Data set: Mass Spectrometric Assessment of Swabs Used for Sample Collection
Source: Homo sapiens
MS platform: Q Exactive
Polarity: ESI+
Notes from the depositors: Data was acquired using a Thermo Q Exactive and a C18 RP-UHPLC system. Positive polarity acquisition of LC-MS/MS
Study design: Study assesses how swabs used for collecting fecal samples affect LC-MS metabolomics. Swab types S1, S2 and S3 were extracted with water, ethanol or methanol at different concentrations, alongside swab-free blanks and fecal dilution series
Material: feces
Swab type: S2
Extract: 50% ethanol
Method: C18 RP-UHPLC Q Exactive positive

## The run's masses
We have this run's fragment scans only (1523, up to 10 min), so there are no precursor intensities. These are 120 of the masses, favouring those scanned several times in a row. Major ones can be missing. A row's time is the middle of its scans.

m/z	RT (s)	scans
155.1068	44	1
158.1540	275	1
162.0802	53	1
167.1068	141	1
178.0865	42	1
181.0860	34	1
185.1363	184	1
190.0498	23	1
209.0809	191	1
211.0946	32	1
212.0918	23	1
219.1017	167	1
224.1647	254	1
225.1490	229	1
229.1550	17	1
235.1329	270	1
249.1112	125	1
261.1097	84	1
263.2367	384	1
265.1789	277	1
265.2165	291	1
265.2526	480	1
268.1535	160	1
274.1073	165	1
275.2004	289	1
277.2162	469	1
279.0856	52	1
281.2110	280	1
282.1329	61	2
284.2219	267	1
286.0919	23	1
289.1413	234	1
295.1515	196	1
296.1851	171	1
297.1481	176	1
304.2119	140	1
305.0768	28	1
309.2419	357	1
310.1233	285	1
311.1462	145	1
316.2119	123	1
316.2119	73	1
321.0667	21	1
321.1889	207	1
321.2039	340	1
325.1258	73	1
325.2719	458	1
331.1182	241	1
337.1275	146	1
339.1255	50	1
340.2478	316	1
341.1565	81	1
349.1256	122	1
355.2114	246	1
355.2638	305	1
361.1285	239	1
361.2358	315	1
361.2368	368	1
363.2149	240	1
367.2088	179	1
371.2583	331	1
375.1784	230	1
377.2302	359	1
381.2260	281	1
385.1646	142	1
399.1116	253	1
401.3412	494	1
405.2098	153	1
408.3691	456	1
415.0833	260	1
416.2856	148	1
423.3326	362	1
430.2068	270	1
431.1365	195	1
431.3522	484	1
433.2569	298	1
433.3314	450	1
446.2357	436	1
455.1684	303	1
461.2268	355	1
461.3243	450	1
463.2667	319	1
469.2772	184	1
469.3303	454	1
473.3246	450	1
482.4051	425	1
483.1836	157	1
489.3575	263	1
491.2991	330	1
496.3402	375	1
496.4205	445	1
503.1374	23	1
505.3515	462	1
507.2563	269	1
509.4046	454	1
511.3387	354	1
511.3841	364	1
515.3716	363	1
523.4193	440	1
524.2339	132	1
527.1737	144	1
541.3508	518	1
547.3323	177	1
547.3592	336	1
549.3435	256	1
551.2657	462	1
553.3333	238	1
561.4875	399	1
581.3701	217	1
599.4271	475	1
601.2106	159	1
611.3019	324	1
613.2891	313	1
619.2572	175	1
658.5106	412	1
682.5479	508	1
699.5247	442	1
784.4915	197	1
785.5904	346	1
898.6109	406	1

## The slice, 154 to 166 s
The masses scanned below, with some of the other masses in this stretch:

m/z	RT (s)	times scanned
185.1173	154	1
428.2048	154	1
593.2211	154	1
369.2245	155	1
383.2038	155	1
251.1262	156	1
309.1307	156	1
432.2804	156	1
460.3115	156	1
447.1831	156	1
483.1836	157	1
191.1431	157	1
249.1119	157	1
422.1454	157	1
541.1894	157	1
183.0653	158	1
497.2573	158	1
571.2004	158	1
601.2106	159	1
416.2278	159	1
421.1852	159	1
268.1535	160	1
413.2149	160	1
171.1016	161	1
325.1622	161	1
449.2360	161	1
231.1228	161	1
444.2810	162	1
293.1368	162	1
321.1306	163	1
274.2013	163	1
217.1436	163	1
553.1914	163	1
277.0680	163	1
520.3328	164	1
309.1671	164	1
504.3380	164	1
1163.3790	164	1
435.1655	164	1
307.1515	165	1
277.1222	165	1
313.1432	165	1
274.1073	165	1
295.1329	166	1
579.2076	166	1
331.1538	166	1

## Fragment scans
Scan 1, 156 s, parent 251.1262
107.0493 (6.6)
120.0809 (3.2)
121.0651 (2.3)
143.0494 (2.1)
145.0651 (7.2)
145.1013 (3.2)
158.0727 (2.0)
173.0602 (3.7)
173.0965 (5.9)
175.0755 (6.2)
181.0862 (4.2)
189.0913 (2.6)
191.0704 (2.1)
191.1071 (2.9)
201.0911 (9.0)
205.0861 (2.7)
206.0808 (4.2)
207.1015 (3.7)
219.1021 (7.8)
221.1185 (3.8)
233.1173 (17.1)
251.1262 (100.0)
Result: Fragments with one fitting formula: 145.1013 C11H13+, 121.0651 C8H9O+, 120.0809 C8H10N+, 107.0493 C7H7O+. No confident formula. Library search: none.

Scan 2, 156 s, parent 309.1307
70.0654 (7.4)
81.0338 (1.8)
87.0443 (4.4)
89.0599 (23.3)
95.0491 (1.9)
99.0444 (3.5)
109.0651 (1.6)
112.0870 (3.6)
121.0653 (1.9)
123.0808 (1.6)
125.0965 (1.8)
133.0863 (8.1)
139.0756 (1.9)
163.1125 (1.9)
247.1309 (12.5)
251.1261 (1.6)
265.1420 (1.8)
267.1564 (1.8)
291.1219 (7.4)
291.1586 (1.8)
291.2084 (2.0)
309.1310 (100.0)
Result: Tentative formulas, best first: C12H17N6O4+ 0.74. The first would be C12H16N6O4 as [M+H]+. Assuming C12H17N6O4+: fragment formulas: 265.1420 C11H17N6O2+, 251.1261 C10H15N6O2+, 247.1309 C11H15N6O+, 139.0756 C8H11O2+, 133.0863 C6H13O3+, 125.0965 C8H13O+, 123.0808 C8H11O+, 121.0653 C8H9O+, 112.0870 C5H10N3+, 109.0651 C7H9O+, 99.0444 C5H7O2+, 95.0491 C6H7O+, 89.0599 C4H9O2+, 87.0443 C4H7O2+, 81.0338 C5H5O+, 70.0654 C4H8N+. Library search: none.

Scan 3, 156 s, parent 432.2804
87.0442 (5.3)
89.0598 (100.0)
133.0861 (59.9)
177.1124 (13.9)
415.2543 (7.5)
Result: Likely Nonaethylene glycol, OCCOCCOCCOCCOCCOCCOCCOCCOCCO (C18H38O10, [M+NH4]+). Likely class: Organooxygen compounds.
Peak assignments:
m/z 415.2543 C18H39O10+
m/z 177.1124 C8H17O4+ (*CCOCCOCCOCCO)
m/z 133.0861 C6H13O3+ (*CCOCCOCCO)
m/z 89.0598 C4H9O2+ (*CCOCCO)
m/z 87.0442 C4H7O2+
Chance of each structure for C18H38O10 [M+NH4]+:
0.88 Nonaethylene glycol, OCCOCCOCCOCCOCCOCCOCCOCCOCCO
0.12 other

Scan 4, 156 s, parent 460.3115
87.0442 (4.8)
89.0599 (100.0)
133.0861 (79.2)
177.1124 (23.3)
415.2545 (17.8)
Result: [M+NH4]+ of C20H42O10; best candidate, uncertain: PEG-10EO, CCOCCOCCOCCOCCOCCOCCOCCOCCOCCO. Likely class: Organooxygen compounds.
Peak assignments:
m/z 415.2545 C18H39O10+
m/z 177.1124 C8H17O4+
m/z 133.0861 C6H13O3+
m/z 89.0599 C4H9O2+
m/z 87.0442 C4H7O2+
Chance of each structure for C20H42O10 [M+NH4]+:
0.55 PEG-10EO, CCOCCOCCOCCOCCOCCOCCOCCOCCOCCO
0.45 other

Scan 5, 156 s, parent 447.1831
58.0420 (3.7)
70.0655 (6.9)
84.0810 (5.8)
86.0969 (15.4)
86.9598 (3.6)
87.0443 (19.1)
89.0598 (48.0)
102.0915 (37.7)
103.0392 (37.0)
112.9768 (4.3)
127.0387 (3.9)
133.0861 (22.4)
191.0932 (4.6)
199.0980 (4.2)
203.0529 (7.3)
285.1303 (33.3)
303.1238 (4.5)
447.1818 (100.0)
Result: Precursor loses C6H10O5 to 285.1303. Fragments with one fitting formula: 133.0861 C6H13O3+, 103.0392 C4H7O3+, 102.0915 C5H12NO+, 89.0598 C4H9O2+, 87.0443 C4H7O2+, 86.0969 C5H12N+, 84.0810 C5H10N+, 70.0655 C4H8N+. No confident formula. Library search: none.

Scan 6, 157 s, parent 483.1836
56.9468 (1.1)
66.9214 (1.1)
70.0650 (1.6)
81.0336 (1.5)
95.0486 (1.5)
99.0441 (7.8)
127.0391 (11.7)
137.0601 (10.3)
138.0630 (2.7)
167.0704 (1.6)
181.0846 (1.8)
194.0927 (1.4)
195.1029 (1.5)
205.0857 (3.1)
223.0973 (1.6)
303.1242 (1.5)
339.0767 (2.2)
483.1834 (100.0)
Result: Fragments with one fitting formula: 137.0601 C8H9O2+, 127.0391 C6H7O3+, 99.0441 C5H7O2+, 81.0336 C5H5O+, 70.0650 C4H8N+. No confident formula. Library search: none.

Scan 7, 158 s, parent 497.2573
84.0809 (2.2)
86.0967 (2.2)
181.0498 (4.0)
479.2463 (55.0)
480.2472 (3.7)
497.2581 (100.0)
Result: [M+Na]+ of C20H42O12; a weak lead is OCCOCCOCCOCCOCCOOCCOCCOCCOCCOCCO or something close to it. Another ion of the same compound would help confirm this.
Peak assignments:
m/z 497.2581 precursor
m/z 479.2463 C20H40NaO11+
m/z 181.0498 C9H9O4+

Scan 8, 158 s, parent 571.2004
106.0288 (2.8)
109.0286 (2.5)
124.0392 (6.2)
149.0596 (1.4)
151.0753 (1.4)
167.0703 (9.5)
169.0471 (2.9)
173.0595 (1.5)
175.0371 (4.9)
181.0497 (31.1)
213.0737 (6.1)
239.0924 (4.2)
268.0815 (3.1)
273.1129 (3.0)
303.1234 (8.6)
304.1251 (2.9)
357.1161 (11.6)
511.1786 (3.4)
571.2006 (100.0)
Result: Ion C24H36NaO14+, likely [M+Na]+ of C24H36O14; structure open.
Peak assignments:
m/z 571.2006 precursor
m/z 511.1786 C22H32NaO12+
m/z 357.1161 C14H22NaO9+
m/z 303.1234 C17H19O5+
m/z 273.1129 C16H17O4+
m/z 239.0924 C12H15O5+
m/z 213.0737 C8H14NaO5+
m/z 181.0497 C9H9O4+
m/z 175.0371 C8H8NaO3+
m/z 173.0595 C11H9O2+
m/z 169.0471 C6H10NaO4+
m/z 167.0703 C9H11O3+
m/z 151.0753 C9H11O2+
m/z 149.0596 C9H9O2+
m/z 109.0286 C6H5O2+

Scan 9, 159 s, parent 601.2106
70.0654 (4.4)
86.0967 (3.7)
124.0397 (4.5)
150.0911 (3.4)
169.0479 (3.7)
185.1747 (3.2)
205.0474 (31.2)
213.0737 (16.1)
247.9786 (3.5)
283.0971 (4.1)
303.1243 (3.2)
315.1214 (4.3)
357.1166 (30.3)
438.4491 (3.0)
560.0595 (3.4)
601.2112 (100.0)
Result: Fragments with one fitting formula: 124.0397 C6H6NO2+, 86.0967 C5H12N+, 70.0654 C4H8N+. No confident formula. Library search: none.

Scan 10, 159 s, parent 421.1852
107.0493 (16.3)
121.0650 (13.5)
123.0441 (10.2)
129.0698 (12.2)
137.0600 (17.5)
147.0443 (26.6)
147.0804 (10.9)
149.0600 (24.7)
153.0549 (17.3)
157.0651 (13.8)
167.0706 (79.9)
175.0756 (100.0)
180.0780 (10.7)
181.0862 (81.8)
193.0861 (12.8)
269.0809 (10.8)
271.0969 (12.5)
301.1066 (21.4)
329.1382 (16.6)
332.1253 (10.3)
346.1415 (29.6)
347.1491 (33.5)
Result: Ion C22H29O8+, likely [M+H]+ of C22H28O8; structure open.
Peak assignments:
m/z 347.1491 C19H23O6+
m/z 346.1415 C19H22O6+•
m/z 332.1253 C18H20O6+•
m/z 329.1382 C19H21O5+
m/z 301.1066 C17H17O5+
m/z 271.0969 C16H15O4+
m/z 193.0861 C11H13O3+
m/z 181.0862 C10H13O3+
m/z 180.0780 C10H12O3+•
m/z 175.0756 C11H11O2+
m/z 167.0706 C9H11O3+
m/z 157.0651 C11H9O+
m/z 153.0549 C8H9O3+
m/z 149.0600 C9H9O2+
m/z 147.0804 C10H11O+
m/z 147.0443 C9H7O2+
m/z 137.0600 C8H9O2+
m/z 129.0698 C10H9+
m/z 123.0441 C7H7O2+
m/z 121.0650 C8H9O+
m/z 107.0493 C7H7O+

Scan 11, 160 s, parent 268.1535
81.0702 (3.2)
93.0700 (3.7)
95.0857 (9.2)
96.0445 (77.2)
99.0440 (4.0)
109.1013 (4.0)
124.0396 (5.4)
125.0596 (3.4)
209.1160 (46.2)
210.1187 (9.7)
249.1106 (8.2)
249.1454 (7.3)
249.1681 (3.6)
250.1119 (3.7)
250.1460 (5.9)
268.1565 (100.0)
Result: Fragments with one fitting formula: 124.0396 C6H6NO2+, 109.1013 C8H13+, 99.0440 C5H7O2+, 96.0445 C5H6NO+, 95.0857 C7H11+. No confident formula. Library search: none.

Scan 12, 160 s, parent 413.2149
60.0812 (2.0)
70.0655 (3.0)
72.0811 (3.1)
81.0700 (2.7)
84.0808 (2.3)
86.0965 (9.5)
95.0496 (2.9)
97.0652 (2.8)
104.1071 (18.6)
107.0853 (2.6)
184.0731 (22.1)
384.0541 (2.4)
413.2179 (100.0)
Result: Fragments with one fitting formula: 107.0853 C8H11+, 104.1071 C5H14NO+, 97.0652 C6H9O+, 95.0496 C6H7O+, 86.0965 C5H12N+, 84.0808 C5H10N+, 81.0700 C6H9+, 72.0811 C4H10N+, 70.0655 C4H8N+, 60.0812 C3H10N+. No confident formula. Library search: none.

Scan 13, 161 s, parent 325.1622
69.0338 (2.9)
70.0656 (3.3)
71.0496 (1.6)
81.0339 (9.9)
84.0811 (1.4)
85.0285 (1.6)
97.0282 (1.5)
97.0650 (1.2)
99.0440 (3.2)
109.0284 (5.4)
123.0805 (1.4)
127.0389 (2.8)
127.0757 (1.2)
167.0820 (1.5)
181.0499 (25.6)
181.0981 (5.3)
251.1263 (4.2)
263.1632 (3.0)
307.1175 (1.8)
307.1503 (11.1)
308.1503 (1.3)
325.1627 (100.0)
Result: Fragments with one fitting formula: 167.0820 C8H11N2O2+, 127.0389 C6H7O3+, 123.0805 C8H11O+, 109.0284 C6H5O2+, 99.0440 C5H7O2+, 85.0285 C4H5O2+, 84.0811 C5H10N+, 81.0339 C5H5O+, 71.0496 C4H7O+, 70.0656 C4H8N+, 69.0338 C4H5O+. No confident formula. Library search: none.

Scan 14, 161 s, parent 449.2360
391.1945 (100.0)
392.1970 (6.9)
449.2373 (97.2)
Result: Ion C19H38NaO10+, likely [M+Na]+ of C19H38O10; structure open. Another ion of the same compound would help confirm this.
Peak assignments:
m/z 449.2373 precursor
m/z 391.1945 C16H32NaO9+

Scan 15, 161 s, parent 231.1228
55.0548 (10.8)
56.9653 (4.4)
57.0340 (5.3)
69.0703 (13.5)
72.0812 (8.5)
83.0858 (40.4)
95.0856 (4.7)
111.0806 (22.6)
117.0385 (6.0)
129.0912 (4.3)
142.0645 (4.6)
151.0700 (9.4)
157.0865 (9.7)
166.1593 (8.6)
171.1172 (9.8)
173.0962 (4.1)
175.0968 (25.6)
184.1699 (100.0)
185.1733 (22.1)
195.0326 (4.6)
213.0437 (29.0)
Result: Ion formula C11H19O5+; adduct and structure open. A better scan would help confirm this.

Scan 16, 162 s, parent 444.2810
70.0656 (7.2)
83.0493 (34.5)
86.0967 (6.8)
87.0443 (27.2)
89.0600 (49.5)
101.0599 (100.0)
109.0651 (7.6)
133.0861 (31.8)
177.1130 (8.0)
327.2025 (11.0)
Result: Elutes with scan 14, and together they fit one molecule, C19H38O10, as [M+Na]+ there and [M+NH4]+ here. So this ion is probably C19H42NO10+.
Peak assignments:
m/z 327.2025 C14H31O8+
m/z 177.1130 C8H17O4+
m/z 133.0861 C6H13O3+
m/z 109.0651 C7H9O+
m/z 101.0599 C5H9O2+
m/z 89.0600 C4H9O2+
m/z 87.0443 C4H7O2+
m/z 83.0493 C5H7O+

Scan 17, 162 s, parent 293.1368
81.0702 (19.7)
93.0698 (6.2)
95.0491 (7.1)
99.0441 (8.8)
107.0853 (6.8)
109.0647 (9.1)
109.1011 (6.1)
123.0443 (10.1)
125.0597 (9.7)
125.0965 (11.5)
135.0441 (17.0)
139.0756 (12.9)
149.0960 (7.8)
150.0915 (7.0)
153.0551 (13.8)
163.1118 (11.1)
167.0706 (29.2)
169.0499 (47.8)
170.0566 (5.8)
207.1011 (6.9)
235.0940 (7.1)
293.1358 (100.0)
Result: Tentative composition C14H22NaO5+. Another ion of the same compound would help confirm this.
Peak assignments:
m/z 293.1358 precursor
m/z 235.0940 C11H16NaO4+
m/z 207.1011 C12H15O3+
m/z 169.0499 C8H9O4+
m/z 167.0706 C9H11O3+
m/z 163.1118 C11H15O+
m/z 153.0551 C8H9O3+
m/z 149.0960 C10H13O+
m/z 139.0756 C8H11O2+
m/z 135.0441 C8H7O2+
m/z 125.0965 C8H13O+
m/z 125.0597 C7H9O2+
m/z 123.0443 C7H7O2+
m/z 109.1011 C8H13+
m/z 109.0647 C7H9O+
m/z 107.0853 C8H11+
m/z 99.0441 C5H7O2+
m/z 95.0491 C6H7O+
m/z 93.0698 C7H9+
m/z 81.0702 C6H9+

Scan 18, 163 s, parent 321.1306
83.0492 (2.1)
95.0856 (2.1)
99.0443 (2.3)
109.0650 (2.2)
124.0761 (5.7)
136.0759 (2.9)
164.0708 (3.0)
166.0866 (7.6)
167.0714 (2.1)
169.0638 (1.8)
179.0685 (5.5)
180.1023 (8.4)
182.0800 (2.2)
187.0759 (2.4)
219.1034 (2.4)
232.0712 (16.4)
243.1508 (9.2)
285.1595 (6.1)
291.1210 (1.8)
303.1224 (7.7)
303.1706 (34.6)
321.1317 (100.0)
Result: Tentative composition C15H22NaO6+.

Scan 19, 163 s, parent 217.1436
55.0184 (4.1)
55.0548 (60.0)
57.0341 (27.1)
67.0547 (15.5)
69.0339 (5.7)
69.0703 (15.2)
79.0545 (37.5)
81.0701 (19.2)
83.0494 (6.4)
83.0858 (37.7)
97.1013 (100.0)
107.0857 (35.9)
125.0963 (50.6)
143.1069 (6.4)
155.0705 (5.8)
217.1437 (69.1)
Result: A weak lead: MG 8:0;O, C11H22O5, [M+H-H2O]+.
Peak assignments:
m/z 217.1437 precursor
m/z 155.0705 C8H11O3+
m/z 143.1069 C8H15O2+
m/z 125.0963 C8H13O+
m/z 107.0857 C8H11+
m/z 97.1013 C7H13+
m/z 83.0858 C6H11+
m/z 83.0494 C5H7O+
m/z 81.0701 C6H9+
m/z 79.0545 C6H7+
m/z 69.0703 C5H9+
m/z 69.0339 C4H5O+
m/z 67.0547 C5H7+
m/z 57.0341 C3H5O+
m/z 55.0548 C4H7+
m/z 55.0184 C3H3O+

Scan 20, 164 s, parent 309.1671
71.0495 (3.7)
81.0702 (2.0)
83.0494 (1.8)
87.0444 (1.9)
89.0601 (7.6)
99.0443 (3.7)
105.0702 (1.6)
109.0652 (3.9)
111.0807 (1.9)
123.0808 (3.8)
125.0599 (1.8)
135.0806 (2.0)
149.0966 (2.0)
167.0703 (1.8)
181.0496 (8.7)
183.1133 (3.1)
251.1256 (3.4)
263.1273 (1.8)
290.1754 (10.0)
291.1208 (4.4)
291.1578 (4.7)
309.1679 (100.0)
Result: Precursor loses H2O to 291.1578. Fragments with one fitting formula: 125.0599 C7H9O2+, 123.0808 C8H11O+, 111.0807 C7H11O+, 109.0652 C7H9O+, 105.0702 C8H9+, 99.0443 C5H7O2+, 89.0601 C4H9O2+, 87.0444 C4H7O2+, 83.0494 C5H7O+, 81.0702 C6H9+, 71.0495 C4H7O+. No confident formula. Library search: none.

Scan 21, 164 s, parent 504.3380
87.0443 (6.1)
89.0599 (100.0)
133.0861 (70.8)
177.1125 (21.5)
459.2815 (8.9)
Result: [M+NH4]+ of C22H46O11; best candidate, uncertain: CCOCCOCCOCCOCCOCCOCCOCCOCCOCCOCCO. Likely class: Organooxygen compounds.
Peak assignments:
m/z 459.2815 C20H43O11+
m/z 177.1125 C8H17O4+
m/z 133.0861 C6H13O3+
m/z 89.0599 C4H9O2+
m/z 87.0443 C4H7O2+
Chance of each structure for C22H46O11 [M+NH4]+:
0.64 CCOCCOCCOCCOCCOCCOCCOCCOCCOCCOCCO
0.03 OCCOCCOCCOCCOCCCCOCCOCCOCCOCCOCCO
0.33 other

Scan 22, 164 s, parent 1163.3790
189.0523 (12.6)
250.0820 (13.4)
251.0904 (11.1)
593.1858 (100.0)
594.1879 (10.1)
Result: Tentative composition C52H68NaO28+. Another ion of the same compound would help confirm this. Much of the strong signal is not assigned to this ion.

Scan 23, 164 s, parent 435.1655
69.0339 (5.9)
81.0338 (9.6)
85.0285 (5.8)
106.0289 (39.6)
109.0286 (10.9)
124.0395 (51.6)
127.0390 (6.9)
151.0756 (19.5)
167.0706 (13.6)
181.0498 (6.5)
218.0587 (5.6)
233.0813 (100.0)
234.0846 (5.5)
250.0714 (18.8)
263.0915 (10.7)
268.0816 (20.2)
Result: [M+H]+ of C22H26O9; a weak lead is Ciwujiatone, COc1cc(C(=O)C2COC(c3cc(OC)c(O)c(OC)c3)C2CO)cc(OC)c1O or something close to it. Likely class: Furanoid lignans. A better scan would help confirm this.
Peak assignments:
m/z 263.0915 C14H15O5+
m/z 233.0813 C13H13O4+
m/z 181.0498 C9H9O4+
m/z 167.0706 C9H11O3+
m/z 151.0756 C9H11O2+
m/z 127.0390 C6H7O3+
m/z 109.0286 C6H5O2+
m/z 85.0285 C4H5O2+
m/z 81.0338 C5H5O+
m/z 69.0339 C4H5O+
Chance of each structure for C22H26O9 [M+H]+:
0.36 Ciwujiatone, COc1cc(C(=O)C2COC(c3cc(OC)c(O)c(OC)c3)C2CO)cc(OC)c1O
0.64 other

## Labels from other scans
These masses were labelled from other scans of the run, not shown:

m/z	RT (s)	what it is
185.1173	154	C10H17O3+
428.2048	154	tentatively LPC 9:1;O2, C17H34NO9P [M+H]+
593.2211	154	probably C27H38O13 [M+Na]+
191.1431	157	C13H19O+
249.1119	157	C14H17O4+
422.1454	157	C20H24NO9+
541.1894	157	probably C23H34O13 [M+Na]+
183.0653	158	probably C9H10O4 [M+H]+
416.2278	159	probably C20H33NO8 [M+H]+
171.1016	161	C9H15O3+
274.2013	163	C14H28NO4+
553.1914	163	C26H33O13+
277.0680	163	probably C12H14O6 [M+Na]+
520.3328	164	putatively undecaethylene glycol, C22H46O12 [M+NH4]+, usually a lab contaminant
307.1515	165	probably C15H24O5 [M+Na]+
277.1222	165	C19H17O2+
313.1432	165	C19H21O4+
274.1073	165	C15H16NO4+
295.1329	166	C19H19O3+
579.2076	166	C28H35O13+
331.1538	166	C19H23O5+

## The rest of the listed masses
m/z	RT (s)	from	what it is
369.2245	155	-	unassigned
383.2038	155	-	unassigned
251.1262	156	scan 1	unassigned
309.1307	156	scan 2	unassigned
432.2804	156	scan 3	likely Nonaethylene glycol, C18H38O10 [M+NH4]+, usually a lab contaminant
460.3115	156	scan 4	tentatively PEG-10EO, C20H42O10 [M+NH4]+, usually a lab contaminant
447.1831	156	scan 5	unassigned
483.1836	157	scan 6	unassigned
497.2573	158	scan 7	tentatively OCCOCCOCCOCCOCCOOCCOCCOCCOCCOCCO or an isomer, C20H42O12 [M+Na]+, usually a lab contaminant
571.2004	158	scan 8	probably C24H36O14 [M+Na]+
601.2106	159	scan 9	unassigned
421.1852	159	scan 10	probably C22H28O8 [M+H]+
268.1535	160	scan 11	unassigned
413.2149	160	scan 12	unassigned
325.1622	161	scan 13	unassigned
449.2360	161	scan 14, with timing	probably [M+Na]+ of the molecule that gives 444.2810 (C19H38O10)
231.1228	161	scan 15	probably C11H19O5+
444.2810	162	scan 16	probably C19H38O10 [M+NH4]+
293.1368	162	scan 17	tentatively C14H22NaO5+
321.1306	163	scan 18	tentatively C15H22NaO6+
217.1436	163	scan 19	tentatively MG 8:0;O, C11H22O5 [M+H-H2O]+
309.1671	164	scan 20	unassigned
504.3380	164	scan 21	tentatively CCOCCOCCOCCOCCOCCOCCOCCOCCOCCOCCO, C22H46O11 [M+NH4]+, usually a lab contaminant
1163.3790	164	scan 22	tentatively C52H68NaO28+ (the spectrum may be mixed)
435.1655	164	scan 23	tentatively Ciwujiatone or an isomer, C22H26O9 [M+H]+

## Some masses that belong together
- At 162 s, 2 masses probably come from one molecule, C19H38O10: 444.2810 [M+NH4]+ and 449.2360 [M+Na]+.